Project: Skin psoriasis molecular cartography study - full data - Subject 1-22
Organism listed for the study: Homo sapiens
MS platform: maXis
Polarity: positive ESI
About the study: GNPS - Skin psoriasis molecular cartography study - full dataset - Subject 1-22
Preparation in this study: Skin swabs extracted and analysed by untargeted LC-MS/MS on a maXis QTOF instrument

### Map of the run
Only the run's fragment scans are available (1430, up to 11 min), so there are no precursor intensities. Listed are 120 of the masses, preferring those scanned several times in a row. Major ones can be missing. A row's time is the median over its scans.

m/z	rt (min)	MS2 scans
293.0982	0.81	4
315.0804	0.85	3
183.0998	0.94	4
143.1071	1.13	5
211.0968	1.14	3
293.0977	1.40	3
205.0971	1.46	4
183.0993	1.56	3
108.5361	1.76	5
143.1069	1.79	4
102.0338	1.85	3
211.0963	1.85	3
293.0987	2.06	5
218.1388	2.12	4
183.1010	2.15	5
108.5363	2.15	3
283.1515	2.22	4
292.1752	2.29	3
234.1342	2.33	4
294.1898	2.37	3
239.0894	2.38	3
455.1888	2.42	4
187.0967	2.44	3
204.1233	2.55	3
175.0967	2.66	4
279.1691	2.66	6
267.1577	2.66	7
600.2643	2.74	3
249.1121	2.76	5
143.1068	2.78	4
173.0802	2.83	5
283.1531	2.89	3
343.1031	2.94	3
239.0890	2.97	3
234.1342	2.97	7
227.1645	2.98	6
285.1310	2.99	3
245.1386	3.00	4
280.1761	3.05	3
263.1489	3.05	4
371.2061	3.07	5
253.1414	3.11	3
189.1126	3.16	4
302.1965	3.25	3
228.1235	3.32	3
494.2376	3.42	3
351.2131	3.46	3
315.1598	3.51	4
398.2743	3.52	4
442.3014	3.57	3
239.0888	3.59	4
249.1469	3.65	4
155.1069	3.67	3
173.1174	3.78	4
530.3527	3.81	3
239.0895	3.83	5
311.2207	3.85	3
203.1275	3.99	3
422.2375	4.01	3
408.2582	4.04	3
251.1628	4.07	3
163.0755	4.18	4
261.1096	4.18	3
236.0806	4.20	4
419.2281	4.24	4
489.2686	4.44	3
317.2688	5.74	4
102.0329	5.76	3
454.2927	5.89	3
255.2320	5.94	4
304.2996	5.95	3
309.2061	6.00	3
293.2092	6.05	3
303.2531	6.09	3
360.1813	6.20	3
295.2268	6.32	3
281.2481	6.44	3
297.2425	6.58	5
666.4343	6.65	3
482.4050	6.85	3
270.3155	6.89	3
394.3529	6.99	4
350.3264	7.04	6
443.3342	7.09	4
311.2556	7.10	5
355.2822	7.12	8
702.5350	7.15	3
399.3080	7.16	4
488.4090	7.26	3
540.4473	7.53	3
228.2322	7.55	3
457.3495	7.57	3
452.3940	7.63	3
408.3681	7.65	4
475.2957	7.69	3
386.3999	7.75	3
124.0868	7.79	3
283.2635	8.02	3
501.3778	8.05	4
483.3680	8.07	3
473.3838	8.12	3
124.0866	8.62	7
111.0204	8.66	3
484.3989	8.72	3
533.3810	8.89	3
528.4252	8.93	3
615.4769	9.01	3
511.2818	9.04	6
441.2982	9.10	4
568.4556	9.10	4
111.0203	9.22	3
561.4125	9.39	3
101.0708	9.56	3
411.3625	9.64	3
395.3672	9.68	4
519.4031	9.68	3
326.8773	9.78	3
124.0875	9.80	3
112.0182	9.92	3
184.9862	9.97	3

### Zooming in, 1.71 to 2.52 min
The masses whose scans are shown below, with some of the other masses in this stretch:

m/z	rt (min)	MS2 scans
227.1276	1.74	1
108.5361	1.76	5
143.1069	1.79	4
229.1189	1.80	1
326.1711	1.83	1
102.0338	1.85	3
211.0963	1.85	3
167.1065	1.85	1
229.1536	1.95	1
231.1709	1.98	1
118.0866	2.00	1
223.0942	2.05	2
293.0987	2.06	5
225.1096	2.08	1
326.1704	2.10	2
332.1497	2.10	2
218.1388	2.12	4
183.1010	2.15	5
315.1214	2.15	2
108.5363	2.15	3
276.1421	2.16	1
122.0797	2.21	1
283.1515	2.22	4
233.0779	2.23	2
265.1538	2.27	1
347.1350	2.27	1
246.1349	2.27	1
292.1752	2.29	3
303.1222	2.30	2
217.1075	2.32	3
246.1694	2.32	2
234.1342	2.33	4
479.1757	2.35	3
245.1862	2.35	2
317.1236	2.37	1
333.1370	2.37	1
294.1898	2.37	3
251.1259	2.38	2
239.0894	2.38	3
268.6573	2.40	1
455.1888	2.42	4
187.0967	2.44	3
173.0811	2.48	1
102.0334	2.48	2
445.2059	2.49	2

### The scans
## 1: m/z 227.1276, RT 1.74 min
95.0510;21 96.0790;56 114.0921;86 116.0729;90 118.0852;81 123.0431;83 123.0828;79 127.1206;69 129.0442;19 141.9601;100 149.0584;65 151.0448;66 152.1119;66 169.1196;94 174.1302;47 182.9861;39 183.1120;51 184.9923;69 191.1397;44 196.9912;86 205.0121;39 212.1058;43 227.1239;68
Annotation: Small ions: 129.0442 C8H5N2+, 118.0852 C5H12NO2+.

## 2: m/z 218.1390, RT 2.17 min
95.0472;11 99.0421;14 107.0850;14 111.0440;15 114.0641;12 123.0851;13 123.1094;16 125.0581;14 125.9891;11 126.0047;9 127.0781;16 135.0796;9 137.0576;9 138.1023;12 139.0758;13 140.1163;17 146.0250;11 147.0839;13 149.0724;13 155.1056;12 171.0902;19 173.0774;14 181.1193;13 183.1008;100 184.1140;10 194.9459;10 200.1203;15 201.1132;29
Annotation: The ion is C10H20NO4+.

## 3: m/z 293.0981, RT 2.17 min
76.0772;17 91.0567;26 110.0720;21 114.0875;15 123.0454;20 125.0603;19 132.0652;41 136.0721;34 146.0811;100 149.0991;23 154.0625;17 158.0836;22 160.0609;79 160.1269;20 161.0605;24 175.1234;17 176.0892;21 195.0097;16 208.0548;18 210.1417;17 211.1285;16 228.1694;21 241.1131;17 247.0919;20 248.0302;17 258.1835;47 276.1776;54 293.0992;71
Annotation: Tentatively EDTA, O=C(O)CN(CCN(CC(=O)O)CC(=O)O)CC(=O)O (C10H16N2O8, [M+H]+).

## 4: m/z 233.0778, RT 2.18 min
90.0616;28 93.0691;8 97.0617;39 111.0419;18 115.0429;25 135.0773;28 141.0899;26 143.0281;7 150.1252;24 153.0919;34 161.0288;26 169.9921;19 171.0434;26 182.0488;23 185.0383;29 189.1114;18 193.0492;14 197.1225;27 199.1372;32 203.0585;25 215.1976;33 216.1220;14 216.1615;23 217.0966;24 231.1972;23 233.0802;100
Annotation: Ion formula probably C11H14NaO4+. Another ion of the same compound would help confirm this. Much of the strong signal is not assigned to this ion.

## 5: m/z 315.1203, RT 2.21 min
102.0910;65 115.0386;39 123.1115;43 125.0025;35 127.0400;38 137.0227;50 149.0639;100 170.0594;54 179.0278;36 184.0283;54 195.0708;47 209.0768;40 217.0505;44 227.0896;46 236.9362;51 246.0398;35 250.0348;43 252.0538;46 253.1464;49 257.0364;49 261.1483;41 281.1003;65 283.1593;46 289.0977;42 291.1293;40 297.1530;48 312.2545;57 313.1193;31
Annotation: Ion formula probably C18H19O5+. This scan alone may not settle the call. Much of the strong signal is not assigned to this ion.

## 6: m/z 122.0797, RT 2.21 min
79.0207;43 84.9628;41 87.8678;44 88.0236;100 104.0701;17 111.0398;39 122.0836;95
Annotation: Losses from the precursor: H2O to 104.0701. Small ions: 104.0701 C4H10NO2+.

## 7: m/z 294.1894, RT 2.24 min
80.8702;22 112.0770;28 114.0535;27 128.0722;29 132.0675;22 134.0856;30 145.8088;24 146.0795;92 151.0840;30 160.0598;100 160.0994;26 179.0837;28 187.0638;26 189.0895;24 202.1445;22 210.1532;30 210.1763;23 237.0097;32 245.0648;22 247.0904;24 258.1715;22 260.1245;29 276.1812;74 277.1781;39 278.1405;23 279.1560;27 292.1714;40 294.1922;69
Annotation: Ion formula probably C13H28NO6+. This scan alone may not settle the call. Much of the strong signal is not assigned to this ion.

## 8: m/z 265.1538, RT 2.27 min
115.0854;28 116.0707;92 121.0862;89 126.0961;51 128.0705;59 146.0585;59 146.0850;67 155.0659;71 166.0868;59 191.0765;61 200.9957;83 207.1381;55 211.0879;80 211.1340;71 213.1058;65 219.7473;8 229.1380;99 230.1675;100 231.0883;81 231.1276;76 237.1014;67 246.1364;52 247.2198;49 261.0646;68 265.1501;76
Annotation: Small ions: 121.0862 C5H13O3+, 116.0707 C5H10NO2+, 115.0854 C5H11N2O+.

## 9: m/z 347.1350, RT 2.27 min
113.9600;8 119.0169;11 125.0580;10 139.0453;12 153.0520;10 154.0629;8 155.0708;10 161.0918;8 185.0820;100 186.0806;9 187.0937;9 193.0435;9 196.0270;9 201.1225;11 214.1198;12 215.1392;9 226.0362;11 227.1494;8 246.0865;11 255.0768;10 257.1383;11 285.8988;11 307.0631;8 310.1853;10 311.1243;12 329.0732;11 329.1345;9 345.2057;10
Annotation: C15H23O9+; most likely C15H22O9 as [M+H]+. No structure assigned. This scan alone may not settle the call.
Peak formulas, by exact mass: 257.1383 C13H21O5+ (loss of C2H2O4); 246.0865 C14H14O4+•; 185.0820 C9H13O4+ (loss of C6H10O5); 155.0708 C8H11O3+ (loss of C7H12O6)

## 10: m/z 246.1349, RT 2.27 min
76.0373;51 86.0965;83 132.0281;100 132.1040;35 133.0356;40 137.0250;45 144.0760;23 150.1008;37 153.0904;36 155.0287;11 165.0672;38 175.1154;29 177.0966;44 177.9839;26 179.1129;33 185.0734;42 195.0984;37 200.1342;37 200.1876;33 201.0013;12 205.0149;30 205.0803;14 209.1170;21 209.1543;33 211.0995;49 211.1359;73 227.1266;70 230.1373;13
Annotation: Small ions: 86.0965 C5H12N+. Possible markers: 86.0965 (leucine or isoleucine immonium).

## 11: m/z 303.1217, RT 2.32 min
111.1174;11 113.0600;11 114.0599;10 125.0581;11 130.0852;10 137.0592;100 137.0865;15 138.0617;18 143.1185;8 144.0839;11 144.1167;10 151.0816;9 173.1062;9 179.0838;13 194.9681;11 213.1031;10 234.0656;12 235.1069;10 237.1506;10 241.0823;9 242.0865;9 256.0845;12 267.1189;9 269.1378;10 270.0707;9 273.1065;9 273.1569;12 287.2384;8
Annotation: Ion formula probably C17H19O5+. This scan alone may not settle the call.

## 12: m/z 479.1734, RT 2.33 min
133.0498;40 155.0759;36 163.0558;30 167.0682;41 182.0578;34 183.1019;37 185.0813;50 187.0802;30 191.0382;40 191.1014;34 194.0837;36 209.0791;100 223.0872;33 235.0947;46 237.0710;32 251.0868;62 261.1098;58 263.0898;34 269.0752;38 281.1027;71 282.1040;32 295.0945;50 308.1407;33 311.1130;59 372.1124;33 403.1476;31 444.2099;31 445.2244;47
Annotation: Tentatively Kelampayoside A, COc1cc(OC2OC(COC3OCC(O)(CO)C3O)C(O)C(O)C2O)cc(OC)c1OC or a related isomer (C20H30O13, [M+H]+).

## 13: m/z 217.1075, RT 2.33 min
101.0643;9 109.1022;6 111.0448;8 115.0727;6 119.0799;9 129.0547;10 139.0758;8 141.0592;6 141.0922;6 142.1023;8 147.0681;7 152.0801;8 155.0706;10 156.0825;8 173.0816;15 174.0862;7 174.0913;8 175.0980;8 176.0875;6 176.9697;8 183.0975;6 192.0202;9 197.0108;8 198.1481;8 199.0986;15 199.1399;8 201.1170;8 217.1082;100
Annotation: Tentatively Lactone G (AA-DEG), O=C1CCCCC(=O)OCCOCCO1 or a related isomer (C10H16O5, [M+H]+).

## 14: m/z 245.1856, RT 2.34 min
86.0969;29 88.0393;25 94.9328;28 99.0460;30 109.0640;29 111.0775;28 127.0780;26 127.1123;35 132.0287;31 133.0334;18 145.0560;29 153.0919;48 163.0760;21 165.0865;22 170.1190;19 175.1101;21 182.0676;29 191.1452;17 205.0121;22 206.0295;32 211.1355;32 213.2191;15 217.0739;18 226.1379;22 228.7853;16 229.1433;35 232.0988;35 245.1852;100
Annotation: Ion formula probably C12H25N2O3+. Much of the strong signal is not assigned to this ion.

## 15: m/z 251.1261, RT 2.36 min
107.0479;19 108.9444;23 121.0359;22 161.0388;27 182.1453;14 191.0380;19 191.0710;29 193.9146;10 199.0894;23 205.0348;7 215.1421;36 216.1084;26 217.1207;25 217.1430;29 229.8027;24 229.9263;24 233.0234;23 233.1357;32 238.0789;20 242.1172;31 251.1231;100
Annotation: Ion formula probably C12H20NaO4+. This scan alone may not settle the call. Much of the strong signal is not assigned to this ion.

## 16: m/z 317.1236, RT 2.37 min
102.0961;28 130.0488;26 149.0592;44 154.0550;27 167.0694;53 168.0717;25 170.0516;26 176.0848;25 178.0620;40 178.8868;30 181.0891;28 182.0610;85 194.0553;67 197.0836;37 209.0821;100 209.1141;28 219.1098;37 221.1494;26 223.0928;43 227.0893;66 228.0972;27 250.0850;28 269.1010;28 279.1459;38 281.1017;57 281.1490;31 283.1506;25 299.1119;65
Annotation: Ion formula probably C14H21O8+. This scan alone may not settle the call. Much of the strong signal is not assigned to this ion.

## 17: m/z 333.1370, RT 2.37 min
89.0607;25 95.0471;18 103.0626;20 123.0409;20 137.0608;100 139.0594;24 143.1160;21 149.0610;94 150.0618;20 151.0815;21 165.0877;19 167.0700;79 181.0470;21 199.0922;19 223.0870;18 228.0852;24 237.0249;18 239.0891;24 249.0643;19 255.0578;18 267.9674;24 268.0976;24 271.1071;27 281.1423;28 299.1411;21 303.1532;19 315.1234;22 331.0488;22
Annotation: Possibly a dimer of the ion at 167.0700. Small ions: 137.0608 C8H9O2+, 89.0607 C4H9O2+. Possible markers: 89.0607 (polyethylene glycol unit).

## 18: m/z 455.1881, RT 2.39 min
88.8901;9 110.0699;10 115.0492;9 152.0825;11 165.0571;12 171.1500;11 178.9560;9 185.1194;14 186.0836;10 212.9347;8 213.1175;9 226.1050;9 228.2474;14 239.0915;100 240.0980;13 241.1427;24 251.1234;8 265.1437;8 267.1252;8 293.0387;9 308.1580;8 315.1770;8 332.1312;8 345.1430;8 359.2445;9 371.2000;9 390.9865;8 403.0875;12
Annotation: Small ions: 171.1500 C9H19N2O+, 115.0492 C4H7N2O2+.

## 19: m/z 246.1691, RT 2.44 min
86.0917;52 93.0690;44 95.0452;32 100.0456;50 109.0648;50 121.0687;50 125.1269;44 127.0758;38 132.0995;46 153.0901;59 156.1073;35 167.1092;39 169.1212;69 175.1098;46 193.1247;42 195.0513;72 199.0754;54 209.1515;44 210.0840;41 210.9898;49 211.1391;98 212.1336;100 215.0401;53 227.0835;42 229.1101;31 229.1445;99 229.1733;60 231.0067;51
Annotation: Ion formula probably C12H24NO4+. Much of the strong signal is not assigned to this ion.

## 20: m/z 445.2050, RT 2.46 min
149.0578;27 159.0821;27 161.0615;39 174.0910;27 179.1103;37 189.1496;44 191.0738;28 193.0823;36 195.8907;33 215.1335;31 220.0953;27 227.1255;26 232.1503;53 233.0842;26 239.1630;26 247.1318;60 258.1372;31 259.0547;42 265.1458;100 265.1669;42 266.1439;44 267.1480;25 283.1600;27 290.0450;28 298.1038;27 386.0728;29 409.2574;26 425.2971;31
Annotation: Ion formula probably C21H33O10+. This scan alone may not settle the call. Much of the strong signal is not assigned to this ion.

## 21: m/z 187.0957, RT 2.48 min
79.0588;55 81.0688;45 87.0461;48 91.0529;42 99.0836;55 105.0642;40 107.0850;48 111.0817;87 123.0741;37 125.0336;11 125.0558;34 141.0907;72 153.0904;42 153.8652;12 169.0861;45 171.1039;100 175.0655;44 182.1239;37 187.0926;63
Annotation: Losses from the precursor: H2O to 169.0861, CH2O2 to 141.0907. Small ions: 107.0850 C8H11+.

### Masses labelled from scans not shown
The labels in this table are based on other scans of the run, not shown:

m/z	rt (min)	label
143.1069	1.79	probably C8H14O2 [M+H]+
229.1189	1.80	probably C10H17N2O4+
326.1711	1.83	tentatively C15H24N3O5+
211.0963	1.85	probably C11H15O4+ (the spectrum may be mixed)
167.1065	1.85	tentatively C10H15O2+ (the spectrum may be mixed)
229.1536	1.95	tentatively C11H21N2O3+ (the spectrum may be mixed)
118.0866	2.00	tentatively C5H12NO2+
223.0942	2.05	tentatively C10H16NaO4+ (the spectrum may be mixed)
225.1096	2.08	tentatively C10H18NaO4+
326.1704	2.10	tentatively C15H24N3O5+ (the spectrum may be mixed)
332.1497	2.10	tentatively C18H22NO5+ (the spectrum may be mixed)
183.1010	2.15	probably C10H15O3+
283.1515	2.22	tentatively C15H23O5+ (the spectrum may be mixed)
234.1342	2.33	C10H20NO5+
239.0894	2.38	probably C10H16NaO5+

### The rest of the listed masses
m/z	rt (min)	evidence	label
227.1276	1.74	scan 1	unlabelled
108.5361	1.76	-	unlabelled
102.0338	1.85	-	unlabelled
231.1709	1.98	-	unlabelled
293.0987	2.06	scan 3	tentatively EDTA, C10H16N2O8 [M+H]+, usually a lab contaminant
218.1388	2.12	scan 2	probably C10H20NO4+
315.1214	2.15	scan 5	tentatively C18H19O5+ (the spectrum may be mixed)
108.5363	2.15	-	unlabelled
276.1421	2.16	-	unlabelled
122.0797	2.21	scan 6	unlabelled
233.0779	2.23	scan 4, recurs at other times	tentatively C11H14NaO4+ (the spectrum may be mixed) (perhaps background, or a peak's tail)
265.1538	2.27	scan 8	unlabelled
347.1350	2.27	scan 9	probably C15H22O9 [M+H]+
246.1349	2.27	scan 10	unlabelled
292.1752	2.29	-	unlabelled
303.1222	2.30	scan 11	tentatively C17H19O5+
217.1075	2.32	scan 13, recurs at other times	tentatively Lactone G (AA-DEG) or an isomer, C10H16O5 [M+H]+, usually a lab contaminant (perhaps background, or a peak's tail)
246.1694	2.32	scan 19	tentatively C12H24NO4+ (the spectrum may be mixed)
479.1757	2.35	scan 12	tentatively Kelampayoside A or an isomer, C20H30O13 [M+H]+
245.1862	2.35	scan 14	tentatively C12H25N2O3+ (the spectrum may be mixed)
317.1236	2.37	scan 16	tentatively C14H21O8+ (the spectrum may be mixed)
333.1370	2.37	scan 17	unlabelled
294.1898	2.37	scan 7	tentatively C13H28NO6+ (the spectrum may be mixed)
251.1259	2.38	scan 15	tentatively C12H20NaO4+ (the spectrum may be mixed)
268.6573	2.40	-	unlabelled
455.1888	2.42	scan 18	unlabelled
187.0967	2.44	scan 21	unlabelled
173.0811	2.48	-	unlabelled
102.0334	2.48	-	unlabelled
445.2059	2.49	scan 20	tentatively C21H33O10+ (the spectrum may be mixed)